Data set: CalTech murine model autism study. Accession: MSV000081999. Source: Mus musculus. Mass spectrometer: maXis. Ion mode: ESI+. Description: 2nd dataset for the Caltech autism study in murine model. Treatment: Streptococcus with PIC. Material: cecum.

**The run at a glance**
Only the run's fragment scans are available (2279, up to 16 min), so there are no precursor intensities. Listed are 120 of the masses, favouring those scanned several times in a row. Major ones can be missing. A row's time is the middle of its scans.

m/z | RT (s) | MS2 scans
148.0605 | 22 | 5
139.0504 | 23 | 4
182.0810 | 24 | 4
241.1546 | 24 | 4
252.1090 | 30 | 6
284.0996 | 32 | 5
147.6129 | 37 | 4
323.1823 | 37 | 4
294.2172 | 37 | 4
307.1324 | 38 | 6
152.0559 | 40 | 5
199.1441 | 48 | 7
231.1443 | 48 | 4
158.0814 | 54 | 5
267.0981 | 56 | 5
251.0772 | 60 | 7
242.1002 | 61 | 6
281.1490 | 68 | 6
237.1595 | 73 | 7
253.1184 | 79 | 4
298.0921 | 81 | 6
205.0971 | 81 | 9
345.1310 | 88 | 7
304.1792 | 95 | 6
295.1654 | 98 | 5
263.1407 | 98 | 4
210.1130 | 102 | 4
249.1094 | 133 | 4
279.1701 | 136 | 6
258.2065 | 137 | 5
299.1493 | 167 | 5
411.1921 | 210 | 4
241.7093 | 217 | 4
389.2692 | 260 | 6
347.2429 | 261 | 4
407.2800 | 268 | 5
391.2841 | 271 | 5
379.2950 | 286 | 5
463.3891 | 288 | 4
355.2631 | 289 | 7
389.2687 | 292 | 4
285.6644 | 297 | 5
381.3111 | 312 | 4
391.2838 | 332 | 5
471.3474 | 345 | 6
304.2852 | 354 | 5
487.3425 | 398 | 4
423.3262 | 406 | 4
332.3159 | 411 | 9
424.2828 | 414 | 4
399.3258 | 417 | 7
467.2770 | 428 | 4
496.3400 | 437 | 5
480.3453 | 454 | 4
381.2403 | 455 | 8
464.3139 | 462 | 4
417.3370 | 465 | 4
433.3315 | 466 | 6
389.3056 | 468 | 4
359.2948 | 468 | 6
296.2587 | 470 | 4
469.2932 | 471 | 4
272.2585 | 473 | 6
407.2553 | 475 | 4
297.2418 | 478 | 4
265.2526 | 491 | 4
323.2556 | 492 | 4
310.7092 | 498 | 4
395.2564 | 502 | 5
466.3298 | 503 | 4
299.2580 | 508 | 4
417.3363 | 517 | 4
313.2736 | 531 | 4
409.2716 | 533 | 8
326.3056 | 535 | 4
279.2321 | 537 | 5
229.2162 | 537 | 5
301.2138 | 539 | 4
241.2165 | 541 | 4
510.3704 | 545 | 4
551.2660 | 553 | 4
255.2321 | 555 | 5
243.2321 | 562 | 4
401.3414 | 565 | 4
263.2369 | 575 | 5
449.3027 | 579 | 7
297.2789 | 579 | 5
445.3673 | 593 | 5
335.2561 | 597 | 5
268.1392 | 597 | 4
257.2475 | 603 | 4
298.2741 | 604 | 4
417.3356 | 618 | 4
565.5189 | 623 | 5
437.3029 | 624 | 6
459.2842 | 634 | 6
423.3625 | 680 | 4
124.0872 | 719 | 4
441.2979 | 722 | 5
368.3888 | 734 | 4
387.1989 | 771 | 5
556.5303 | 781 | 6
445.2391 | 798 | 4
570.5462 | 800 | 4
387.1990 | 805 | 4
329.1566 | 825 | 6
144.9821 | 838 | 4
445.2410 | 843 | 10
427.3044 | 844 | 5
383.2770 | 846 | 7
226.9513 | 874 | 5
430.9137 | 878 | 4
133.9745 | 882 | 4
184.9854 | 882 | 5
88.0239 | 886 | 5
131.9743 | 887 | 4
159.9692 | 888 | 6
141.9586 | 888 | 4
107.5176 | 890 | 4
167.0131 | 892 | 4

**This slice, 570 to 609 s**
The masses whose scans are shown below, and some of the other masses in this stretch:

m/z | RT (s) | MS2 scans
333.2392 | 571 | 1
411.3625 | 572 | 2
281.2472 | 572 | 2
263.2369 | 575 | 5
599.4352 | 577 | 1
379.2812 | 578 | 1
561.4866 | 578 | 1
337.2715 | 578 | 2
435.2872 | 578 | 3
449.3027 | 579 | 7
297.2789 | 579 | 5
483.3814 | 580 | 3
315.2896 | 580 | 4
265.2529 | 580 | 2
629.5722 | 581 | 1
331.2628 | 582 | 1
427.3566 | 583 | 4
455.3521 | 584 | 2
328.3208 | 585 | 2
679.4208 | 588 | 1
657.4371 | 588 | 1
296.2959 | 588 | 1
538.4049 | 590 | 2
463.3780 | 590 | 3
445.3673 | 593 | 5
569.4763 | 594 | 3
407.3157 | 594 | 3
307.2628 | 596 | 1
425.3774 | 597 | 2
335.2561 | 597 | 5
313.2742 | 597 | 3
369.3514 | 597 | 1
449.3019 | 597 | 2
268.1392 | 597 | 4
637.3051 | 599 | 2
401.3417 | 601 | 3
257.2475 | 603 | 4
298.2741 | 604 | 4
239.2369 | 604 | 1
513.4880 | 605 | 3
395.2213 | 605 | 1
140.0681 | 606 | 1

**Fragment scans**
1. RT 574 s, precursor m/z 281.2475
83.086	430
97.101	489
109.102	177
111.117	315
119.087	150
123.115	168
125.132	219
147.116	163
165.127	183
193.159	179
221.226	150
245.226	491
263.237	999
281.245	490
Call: The ion is C18H33O2+. Likely class: Fatty Acyls.
Peaks:
281.245 = precursor
263.237 = C18H31O+ loss of H2O
245.226 = C18H29+ loss of 2 H2O
221.226 = C16H29+ loss of C2H4O2
193.159 = C13H21O+ loss of C5H12O
165.127 = C11H17O+
147.116 = C11H15+
125.132 = C9H17+
111.117 = C8H15+
109.102 = C8H13+
97.101 = C7H13+
83.086 = C6H11+

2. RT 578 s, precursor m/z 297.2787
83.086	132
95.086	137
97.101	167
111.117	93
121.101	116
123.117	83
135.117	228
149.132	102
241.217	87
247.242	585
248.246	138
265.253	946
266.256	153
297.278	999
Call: The ion is C19H37O2+. Likely class: Fatty Acyls.
Peaks:
297.278 = precursor
265.253 = C18H33O+ loss of CH4O
247.242 = C18H31+
241.217 = C15H29O2+ loss of C4H8
149.132 = C11H17+
135.117 = C10H15+
123.117 = C9H15+
121.101 = C9H13+
111.117 = C8H15+
97.101 = C7H13+
95.086 = C7H11+
83.086 = C6H11+

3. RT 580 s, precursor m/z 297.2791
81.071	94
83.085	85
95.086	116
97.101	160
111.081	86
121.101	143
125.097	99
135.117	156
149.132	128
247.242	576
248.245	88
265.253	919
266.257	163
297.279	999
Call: The ion is C19H37O2+.
Peaks:
297.279 = precursor
265.253 = C18H33O+ loss of CH4O
247.242 = C18H31+
149.132 = C11H17+
135.117 = C10H15+
125.097 = C8H13O+
121.101 = C9H13+
111.081 = C7H11O+
97.101 = C7H13+
95.086 = C7H11+
83.085 = C6H11+
81.071 = C6H9+

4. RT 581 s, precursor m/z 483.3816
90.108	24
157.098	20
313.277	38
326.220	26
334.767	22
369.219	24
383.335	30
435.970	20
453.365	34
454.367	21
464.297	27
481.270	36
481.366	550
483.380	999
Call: Best ion formula, uncertain: C30H52NaO3+. This scan alone may not settle the call.

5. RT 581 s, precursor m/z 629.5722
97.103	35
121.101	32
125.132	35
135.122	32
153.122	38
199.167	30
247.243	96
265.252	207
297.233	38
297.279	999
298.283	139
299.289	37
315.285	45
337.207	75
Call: The ion is C38H77O6+. Likely class: Fatty Acyls.
Peaks:
297.279 = C19H37O2+
265.252 = C18H33O+
247.243 = C18H31+

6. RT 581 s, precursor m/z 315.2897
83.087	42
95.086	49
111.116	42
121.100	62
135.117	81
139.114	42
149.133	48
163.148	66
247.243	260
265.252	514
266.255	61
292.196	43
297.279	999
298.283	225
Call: Ion C19H39O3+, likely [M+H]+ of C19H38O3; structure open. Likely class: Fatty Acyls.
Peaks:
297.279 = C19H37O2+ loss of H2O
265.252 = C18H33O+
247.243 = C18H31+
163.148 = C12H19+
149.133 = C11H17+
135.117 = C10H15+
121.100 = C9H13+
111.116 = C8H15+
95.086 = C7H11+
83.087 = C6H11+
Structure candidates for C19H38O3 [M+H]+, most likely first:
0.15 methyl 10-hydroxyoctadecanoate, CCCCCCCCC(O)CCCCCCCCC(=O)OC
0.11 methyl 11-hydroxyoctadecanoate, CCCCCCCC(O)CCCCCCCCCC(=O)OC
0.09 Methyl 12-hydroxyoctadecanoate, CCCCCCC(O)CCCCCCCCCCC(=O)OC
0.09 methyl 13-hydroxyoctadecanoate, CCCCCC(O)CCCCCCCCCCCC(=O)OC
0.09 methyl (9R)-9-hydroxyoctadecanoate, CCCCCCCCCC(O)CCCCCCCC(=O)OC
0.47 something else

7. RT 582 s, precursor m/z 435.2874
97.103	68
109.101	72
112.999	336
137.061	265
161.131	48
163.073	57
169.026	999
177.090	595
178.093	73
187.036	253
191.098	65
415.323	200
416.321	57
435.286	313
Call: Ion C22H44O6P+, likely [M+H]+ of C22H43O6P; structure open. This scan alone may not settle the call.
Peaks:
435.286 = precursor
187.036 = C4H12O6P+
177.090 = C11H13O2+
169.026 = C4H10O5P+
137.061 = C8H9O2+
112.999 = CH6O4P+
109.101 = C8H13+
Structure candidates for C22H43O6P [M+H]+, most likely first:
0.12 CCCCCCCCC=CCCCCCCC=COCC(O)COP(=O)(O)OC (in silico)
0.88 something else

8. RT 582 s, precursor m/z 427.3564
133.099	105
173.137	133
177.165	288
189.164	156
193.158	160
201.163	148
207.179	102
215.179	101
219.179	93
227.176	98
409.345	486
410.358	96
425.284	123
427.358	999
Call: The ion is C29H47O2+.
Peaks:
427.358 = precursor
409.345 = C29H45O+ loss of H2O
215.179 = C16H23+
201.163 = C15H21+
193.158 = C13H21O+
189.164 = C14H21+
177.165 = C13H21+

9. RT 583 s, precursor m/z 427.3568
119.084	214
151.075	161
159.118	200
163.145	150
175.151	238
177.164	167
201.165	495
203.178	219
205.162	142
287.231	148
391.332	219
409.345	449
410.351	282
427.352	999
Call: Losses from the precursor: H2O to 409.345. Candidate ion formulas, none certain: C29H47O2+, score 0.92. If C29H47O2+: fragments: 409.345 C29H45O+, 201.165 C15H21+, 177.164 C13H21+, 151.075 C9H11O2+, 119.084 C9H11+. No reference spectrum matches.

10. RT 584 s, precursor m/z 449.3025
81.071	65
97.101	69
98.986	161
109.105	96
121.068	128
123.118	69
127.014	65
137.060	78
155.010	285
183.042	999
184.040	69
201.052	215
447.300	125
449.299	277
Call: Best ion formula, uncertain: C23H46O6P+.
Peaks:
449.299 = precursor
201.052 = C5H14O6P+
183.042 = C5H12O5P+
155.010 = C3H8O5P+
137.060 = C8H9O2+
123.118 = C9H15+
97.101 = C7H13+
81.071 = C6H9+
Structure candidates for C23H45O6P [M+H]+, most likely first:
0.10 CCCCCC=CCC=CCCCCCCCCOCC(O)COP(=O)(O)OCC (in silico)
0.05 CCCCCCCCC=CCCCCCCCC1OCC(COP(=O)(OC)OC)O1
0.85 something else

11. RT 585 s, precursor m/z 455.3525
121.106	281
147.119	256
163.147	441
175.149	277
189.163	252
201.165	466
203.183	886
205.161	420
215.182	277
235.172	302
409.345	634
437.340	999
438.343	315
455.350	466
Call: The ion is C30H47O3+. Some main peaks are unassigned, so the spectrum may be mixed.

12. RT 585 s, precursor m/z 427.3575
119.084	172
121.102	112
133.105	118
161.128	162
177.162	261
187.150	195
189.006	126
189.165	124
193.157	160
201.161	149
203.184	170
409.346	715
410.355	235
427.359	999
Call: The ion is C29H47O2+. This scan alone may not settle the call.

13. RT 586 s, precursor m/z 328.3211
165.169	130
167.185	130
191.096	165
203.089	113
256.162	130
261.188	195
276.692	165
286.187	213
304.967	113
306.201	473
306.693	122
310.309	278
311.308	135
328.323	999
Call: Best ion formula, uncertain: C20H42NO2+. Some main peaks are unassigned, so the spectrum may be mixed.

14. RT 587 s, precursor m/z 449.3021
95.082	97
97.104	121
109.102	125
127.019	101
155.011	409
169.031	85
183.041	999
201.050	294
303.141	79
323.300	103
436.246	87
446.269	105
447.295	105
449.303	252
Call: Best ion formula, uncertain: C23H46O6P+.
Peaks:
449.303 = precursor
183.041 = C5H12O5P+
109.102 = C8H13+

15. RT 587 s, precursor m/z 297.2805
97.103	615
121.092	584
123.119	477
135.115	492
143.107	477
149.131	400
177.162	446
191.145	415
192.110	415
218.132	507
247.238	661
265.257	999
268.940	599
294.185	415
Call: Elutes with scan 6, and the two masses fit one molecule, C19H38O3, as [M+H]+ there and [M+H-H2O]+ here. That would make the ion C19H37O2+.

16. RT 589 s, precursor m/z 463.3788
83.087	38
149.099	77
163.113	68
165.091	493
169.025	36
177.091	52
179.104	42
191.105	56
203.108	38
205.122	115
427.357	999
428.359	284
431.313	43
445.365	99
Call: The ion is C29H51O4+.
Peaks:
445.365 = C29H49O3+ loss of H2O
427.357 = C29H47O2+ loss of 2 H2O
205.122 = C13H17O2+
191.105 = C12H15O2+
177.091 = C11H13O2+
165.091 = C10H13O2+
163.113 = C11H15O+

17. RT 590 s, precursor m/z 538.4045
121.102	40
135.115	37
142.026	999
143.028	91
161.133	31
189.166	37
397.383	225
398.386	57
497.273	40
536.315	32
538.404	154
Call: Best ion formula, uncertain: C31H57NO4P+. This scan alone may not settle the call.
Peaks:
538.404 = precursor
397.383 = C29H49+
142.026 = C2H9NO4P+
121.102 = C9H13+
Structure candidates for C31H56NO4P [M+H]+, most likely first:
0.15 CCC(CCC(C)C1CCC2C3CC=C4CC(OP(=O)(O)OCCN)CCC4(C)C3CCC12C)C(C)C
0.85 something else

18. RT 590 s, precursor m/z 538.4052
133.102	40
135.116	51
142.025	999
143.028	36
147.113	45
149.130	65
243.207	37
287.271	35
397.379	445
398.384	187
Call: Tentatively CCC(CCC(C)C1CCC2C3CC=C4CC(OP(=O)(O)OCCN)CCC4(C)C3CCC12C)C(C)C or a related isomer (C31H56NO4P, [M+H]+). This scan alone may not settle the call.
Peaks:
142.025 = C2H9NO4P+
135.116 = C10H15+
133.102 = C10H13+
Structure candidates for C31H56NO4P [M+H]+, most likely first:
0.15 CCC(CCC(C)C1CCC2C3CC=C4CC(OP(=O)(O)OCCN)CCC4(C)C3CCC12C)C(C)C
0.85 something else

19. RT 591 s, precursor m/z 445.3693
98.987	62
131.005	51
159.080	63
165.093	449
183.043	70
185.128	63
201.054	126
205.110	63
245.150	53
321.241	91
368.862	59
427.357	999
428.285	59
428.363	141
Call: Best ion formula, uncertain: C29H49O3+.
Peaks:
427.357 = C29H47O2+ loss of H2O
321.241 = C20H33O3+
159.080 = C11H11O+
Structure candidates for C29H48O3 [M+H]+, most likely first:
0.15 b-hydroxy-4b-methyl-5a-cholest-7-ene-4a-carboxylate, CC(C)CCCC(C)C1CCC2C3=CCC4C(C)(CCC(O)C4(C)C(=O)O)C3CCC21C
0.85 something else

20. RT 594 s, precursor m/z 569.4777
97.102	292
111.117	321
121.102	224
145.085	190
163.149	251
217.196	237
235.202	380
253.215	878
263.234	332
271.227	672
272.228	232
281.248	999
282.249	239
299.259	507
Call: Best ion formula, uncertain: C34H65O6+.
Peaks:
299.259 = C18H35O3+
281.248 = C18H33O2+
271.227 = C16H31O3+
253.215 = C16H29O2+
217.196 = C16H25+
163.149 = C12H19+
145.085 = C7H13O3+
121.102 = C9H13+
111.117 = C8H15+
97.102 = C7H13+

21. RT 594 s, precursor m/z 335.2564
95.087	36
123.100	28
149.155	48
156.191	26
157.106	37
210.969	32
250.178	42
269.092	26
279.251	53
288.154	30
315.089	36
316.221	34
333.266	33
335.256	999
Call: The ion is C19H36NaO3+. Another ion of the same compound would help confirm this.

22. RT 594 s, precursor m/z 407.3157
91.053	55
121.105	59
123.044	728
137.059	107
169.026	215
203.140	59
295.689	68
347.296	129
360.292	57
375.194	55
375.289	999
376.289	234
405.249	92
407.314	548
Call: Best ion formula, uncertain: C25H43O4+.
Peaks:
407.314 = precursor
375.289 = C24H39O3+ loss of CH4O
347.296 = C23H39O2+ loss of C2H4O2
137.059 = C8H9O2+
123.044 = C7H7O2+
91.053 = C7H7+

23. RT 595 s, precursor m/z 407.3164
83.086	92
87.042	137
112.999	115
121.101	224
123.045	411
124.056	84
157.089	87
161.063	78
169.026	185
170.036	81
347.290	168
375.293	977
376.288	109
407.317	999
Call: Best ion formula, uncertain: C25H43O4+.
Peaks:
407.317 = precursor
375.293 = C24H39O3+ loss of CH4O
123.045 = C7H7O2+
121.101 = C9H13+
83.086 = C6H11+

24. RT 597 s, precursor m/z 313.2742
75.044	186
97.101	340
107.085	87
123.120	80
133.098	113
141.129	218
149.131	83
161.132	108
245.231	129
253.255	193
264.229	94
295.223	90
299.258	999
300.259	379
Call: Best ion formula, uncertain: C19H37O3+.
Peaks:
299.258 = C18H35O3+ loss of CH2
161.132 = C12H17+
107.085 = C8H11+
97.101 = C7H13+
75.044 = C3H7O2+

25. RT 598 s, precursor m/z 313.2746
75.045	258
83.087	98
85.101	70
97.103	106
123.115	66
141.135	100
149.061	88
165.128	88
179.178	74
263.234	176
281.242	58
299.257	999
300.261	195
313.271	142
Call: Best ion formula, uncertain: C19H37O3+.
Peaks:
313.271 = precursor
299.257 = C18H35O3+ loss of CH2
179.178 = C13H23+
165.128 = C11H17O+
85.101 = C6H13+
83.087 = C6H11+
75.045 = C3H7O2+
Structure candidates for C19H36O3 [M+H]+, most likely first:
0.07 CCCCCCCCC1OC1CCCCCCCC(=O)OC
0.06 methyl 8-(5-hexyloxolan-2-yl)octanoate, CCCCCCC1CCC(CCCCCCCC(=O)OC)O1
0.87 something else

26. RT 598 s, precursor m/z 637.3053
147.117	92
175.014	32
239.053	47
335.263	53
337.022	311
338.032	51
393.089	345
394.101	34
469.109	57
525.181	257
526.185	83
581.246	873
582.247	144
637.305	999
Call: Best ion formula, uncertain: C33H51O8P2+.
Peaks:
637.305 = precursor
581.246 = C29H43O8P2+ loss of C4H8
525.181 = C25H35O8P2+
393.089 = C15H23O8P2+
147.117 = C11H15+
Structure candidates for C33H50O8P2 [M+H]+, most likely first:
0.28 CC(C)(C)c1ccc(OP2(=O)OCC3(CO2)COP(=O)(Oc2ccc(C(C)(C)C)cc2C(C)(C)C)OC3)c(C(C)(C)C)c1
0.72 something else

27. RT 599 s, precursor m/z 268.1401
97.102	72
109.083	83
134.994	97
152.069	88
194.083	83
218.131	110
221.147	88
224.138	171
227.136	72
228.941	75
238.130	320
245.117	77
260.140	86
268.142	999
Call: Losses from the precursor: CH2O to 238.130. Formula: undetermined. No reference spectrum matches.

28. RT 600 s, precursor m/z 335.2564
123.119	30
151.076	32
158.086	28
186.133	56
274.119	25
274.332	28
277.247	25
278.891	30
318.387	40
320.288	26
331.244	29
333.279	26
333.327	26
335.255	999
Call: Best ion formula, uncertain: C19H36NaO3+. Another ion of the same compound would help confirm this.

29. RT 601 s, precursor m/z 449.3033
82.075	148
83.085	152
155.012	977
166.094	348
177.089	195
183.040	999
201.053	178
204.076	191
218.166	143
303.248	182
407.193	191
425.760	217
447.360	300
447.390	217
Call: Losses from the precursor: C6H10O4 to 303.248. By mass alone: 83.085 C6H11+. Formula: undetermined. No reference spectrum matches.

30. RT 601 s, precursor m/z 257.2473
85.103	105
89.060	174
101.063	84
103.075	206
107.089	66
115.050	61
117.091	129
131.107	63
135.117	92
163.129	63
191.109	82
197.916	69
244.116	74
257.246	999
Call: The ion is C16H33O2+. May be an in-source fragment.

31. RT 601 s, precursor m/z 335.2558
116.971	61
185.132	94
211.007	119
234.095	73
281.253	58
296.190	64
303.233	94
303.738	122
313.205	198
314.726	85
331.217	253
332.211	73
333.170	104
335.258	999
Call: Best ion formula, uncertain: C19H36NaO3+. Another ion of the same compound would help confirm this.

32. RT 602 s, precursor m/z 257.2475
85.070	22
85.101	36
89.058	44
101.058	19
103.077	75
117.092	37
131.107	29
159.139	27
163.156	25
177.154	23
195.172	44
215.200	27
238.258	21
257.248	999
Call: The ion is C16H33O2+. May be an in-source fragment.

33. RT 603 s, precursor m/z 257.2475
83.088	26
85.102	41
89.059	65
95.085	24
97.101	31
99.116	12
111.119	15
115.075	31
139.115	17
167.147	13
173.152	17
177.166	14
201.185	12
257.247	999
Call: The ion is C16H33O2+. Likely class: Fatty Acyls. May be an in-source fragment.
Peaks:
257.247 = precursor
201.185 = C12H25O2+ loss of C4H8
173.152 = C10H21O2+ loss of C6H12
115.075 = C6H11O2+
99.116 = C7H15+
97.101 = C7H13+
95.085 = C7H11+
85.102 = C6H13+

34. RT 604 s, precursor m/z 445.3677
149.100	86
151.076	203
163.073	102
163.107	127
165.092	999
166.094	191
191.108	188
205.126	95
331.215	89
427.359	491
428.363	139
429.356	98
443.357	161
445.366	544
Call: Ion C29H49O3+, likely [M+H]+ of C29H48O3; structure open. Likely class: Prenol lipids.
Peaks:
445.366 = precursor
427.359 = C29H47O2+ loss of H2O
165.092 = C10H13O2+
151.076 = C9H11O2+

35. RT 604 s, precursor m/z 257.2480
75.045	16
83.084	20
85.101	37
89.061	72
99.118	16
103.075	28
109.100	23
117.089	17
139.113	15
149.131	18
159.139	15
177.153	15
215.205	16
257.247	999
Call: The ion is C16H33O2+. May be an in-source fragment.

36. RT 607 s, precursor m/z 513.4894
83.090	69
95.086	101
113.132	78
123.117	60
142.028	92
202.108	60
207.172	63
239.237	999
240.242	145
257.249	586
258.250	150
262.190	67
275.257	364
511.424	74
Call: Best ion formula, uncertain: C32H65O4+.
Peaks:
275.257 = C16H35O3+
257.249 = C16H33O2+
239.237 = C16H31O+
123.117 = C9H15+
113.132 = C8H17+
95.086 = C7H11+

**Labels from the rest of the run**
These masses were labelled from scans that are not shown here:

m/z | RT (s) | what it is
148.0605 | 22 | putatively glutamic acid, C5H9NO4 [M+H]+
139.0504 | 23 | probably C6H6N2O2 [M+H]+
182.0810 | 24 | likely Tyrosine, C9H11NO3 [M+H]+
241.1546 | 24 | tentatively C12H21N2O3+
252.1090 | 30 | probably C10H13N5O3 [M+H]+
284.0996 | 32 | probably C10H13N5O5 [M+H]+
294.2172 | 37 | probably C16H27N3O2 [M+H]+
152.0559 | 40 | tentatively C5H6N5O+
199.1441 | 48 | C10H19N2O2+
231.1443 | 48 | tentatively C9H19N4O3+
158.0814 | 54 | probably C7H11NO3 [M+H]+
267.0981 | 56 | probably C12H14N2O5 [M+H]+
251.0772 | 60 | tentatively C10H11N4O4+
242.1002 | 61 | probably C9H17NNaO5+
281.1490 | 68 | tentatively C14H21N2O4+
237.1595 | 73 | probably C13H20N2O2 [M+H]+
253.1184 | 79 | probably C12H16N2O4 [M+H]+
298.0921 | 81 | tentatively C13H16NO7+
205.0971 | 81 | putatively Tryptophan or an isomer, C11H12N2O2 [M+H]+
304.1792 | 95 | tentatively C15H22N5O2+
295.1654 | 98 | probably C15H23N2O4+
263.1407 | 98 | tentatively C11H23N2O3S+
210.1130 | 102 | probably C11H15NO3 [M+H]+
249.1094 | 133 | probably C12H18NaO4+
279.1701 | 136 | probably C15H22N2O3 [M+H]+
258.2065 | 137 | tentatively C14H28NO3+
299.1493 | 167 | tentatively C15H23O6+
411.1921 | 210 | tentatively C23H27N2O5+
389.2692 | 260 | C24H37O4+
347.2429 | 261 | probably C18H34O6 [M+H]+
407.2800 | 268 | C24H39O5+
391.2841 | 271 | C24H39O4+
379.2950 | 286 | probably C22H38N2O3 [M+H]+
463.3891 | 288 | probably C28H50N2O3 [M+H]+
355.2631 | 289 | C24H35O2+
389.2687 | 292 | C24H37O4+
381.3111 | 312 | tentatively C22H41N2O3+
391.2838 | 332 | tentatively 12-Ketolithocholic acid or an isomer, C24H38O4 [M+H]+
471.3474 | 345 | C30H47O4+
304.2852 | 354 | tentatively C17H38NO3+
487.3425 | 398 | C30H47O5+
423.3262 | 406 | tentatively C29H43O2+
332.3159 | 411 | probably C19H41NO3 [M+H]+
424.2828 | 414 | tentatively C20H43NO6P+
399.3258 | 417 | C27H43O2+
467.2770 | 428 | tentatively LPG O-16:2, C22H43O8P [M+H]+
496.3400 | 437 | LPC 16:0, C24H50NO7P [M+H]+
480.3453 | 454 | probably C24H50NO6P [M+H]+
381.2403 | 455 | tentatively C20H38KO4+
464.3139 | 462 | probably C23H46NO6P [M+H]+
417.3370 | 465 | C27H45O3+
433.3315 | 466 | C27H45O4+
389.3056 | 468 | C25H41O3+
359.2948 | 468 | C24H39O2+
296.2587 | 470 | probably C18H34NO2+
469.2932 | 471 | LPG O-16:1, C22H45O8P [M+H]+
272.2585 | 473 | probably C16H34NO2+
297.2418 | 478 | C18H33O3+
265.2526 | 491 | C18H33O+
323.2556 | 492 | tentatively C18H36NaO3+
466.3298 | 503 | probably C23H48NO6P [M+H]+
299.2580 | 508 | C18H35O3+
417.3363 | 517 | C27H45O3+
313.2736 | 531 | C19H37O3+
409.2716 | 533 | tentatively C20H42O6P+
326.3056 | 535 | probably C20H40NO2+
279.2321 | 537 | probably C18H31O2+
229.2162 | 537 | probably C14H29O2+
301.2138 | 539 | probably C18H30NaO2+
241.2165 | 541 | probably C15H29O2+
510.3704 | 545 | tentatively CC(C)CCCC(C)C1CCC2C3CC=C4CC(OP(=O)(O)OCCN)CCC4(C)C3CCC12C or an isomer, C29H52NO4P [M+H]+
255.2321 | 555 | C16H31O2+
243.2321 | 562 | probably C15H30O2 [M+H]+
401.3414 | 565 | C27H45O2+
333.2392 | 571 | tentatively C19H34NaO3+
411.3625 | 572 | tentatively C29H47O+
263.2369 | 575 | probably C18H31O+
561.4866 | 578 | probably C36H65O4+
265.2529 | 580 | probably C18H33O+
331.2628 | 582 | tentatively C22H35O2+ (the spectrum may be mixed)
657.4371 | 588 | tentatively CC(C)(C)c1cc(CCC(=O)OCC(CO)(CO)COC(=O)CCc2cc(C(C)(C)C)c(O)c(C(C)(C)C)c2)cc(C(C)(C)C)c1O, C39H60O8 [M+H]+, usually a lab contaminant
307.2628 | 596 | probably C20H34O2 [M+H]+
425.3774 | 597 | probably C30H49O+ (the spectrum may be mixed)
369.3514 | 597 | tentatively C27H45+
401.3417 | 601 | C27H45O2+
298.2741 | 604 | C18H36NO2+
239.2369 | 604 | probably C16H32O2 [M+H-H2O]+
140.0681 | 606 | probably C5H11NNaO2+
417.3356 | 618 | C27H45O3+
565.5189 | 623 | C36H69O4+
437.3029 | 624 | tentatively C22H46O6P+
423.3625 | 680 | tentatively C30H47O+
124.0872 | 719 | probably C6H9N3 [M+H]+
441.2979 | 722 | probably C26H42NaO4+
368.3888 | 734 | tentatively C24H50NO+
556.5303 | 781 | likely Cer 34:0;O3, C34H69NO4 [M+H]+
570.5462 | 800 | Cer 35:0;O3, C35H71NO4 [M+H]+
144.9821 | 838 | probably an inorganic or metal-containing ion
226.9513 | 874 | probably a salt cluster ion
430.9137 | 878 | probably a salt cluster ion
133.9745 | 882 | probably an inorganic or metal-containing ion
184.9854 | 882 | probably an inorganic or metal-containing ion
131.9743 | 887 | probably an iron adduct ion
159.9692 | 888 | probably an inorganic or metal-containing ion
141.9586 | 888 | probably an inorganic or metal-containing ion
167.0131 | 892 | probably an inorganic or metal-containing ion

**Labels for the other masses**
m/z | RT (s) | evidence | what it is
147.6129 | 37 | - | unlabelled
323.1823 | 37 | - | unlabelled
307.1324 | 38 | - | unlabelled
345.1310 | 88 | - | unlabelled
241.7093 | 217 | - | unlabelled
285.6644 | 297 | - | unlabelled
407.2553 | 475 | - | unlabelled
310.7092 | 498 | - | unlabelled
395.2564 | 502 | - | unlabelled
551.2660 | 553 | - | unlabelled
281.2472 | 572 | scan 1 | C18H33O2+
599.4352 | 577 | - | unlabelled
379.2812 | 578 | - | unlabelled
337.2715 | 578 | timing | probably [M+Na]+ of the molecule that gives 315.2896 (C19H38O3)
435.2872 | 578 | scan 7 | probably C22H43O6P [M+H]+
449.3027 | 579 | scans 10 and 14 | tentatively C23H46O6P+
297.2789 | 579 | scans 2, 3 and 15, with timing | probably [M+H-H2O]+ of the molecule that gives 315.2896 (C19H38O3)
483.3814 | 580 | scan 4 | tentatively C30H52NaO3+
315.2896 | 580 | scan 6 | probably C19H38O3 [M+H]+
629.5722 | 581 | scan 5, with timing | probably [2M+H]+ of the molecule that gives 315.2896 (C19H38O3)
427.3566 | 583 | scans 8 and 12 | C29H47O2+
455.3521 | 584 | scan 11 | probably C30H47O3+ (the spectrum may be mixed)
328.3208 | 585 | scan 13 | tentatively C20H42NO2+ (the spectrum may be mixed)
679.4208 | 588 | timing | probably [M+Na]+ of the molecule that gives 657.4371 (C39H60O8), usually a lab contaminant
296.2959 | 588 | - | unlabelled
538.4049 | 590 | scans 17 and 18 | tentatively CCC(CCC(C)C1CCC2C3CC=C4CC(OP(=O)(O)OCCN)CCC4(C)C3CCC12C)C(C)C or an isomer, C31H56NO4P [M+H]+
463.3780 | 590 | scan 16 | C29H51O4+
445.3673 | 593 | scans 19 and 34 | probably C29H48O3 [M+H]+
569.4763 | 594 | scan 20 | tentatively C34H65O6+
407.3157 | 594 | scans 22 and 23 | tentatively C25H43O4+
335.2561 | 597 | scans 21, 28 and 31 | probably C19H36NaO3+
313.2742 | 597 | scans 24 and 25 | tentatively C19H37O3+
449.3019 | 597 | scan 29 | unlabelled
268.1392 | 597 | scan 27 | unlabelled
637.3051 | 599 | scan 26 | tentatively C33H51O8P2+
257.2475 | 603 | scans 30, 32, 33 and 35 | probably C16H33O2+
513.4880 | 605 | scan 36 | tentatively C32H65O4+
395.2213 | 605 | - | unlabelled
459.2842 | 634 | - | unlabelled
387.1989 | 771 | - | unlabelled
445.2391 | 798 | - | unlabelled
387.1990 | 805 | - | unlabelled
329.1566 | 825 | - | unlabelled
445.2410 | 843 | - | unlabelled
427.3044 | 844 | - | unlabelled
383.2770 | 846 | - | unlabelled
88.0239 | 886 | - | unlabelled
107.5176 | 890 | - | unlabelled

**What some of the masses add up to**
- At 580 s, 4 masses probably come from one molecule, C19H38O3: 315.2896 [M+H]+, 337.2715 [M+Na]+, 297.2789 [M+H-H2O]+ and 629.5722 [2M+H]+.
- At 588 s, 2 masses probably come from one molecule, tentatively CC(C)(C)c1cc(CCC(=O)OCC(CO)(CO)COC(=O)CCc2cc(C(C)(C)C)c(O)c(C(C)(C)C)c2)cc(C(C)(C)C)c1O (C39H60O8), usually a lab contaminant: 657.4371 [M+H]+ and 679.4208 [M+Na]+.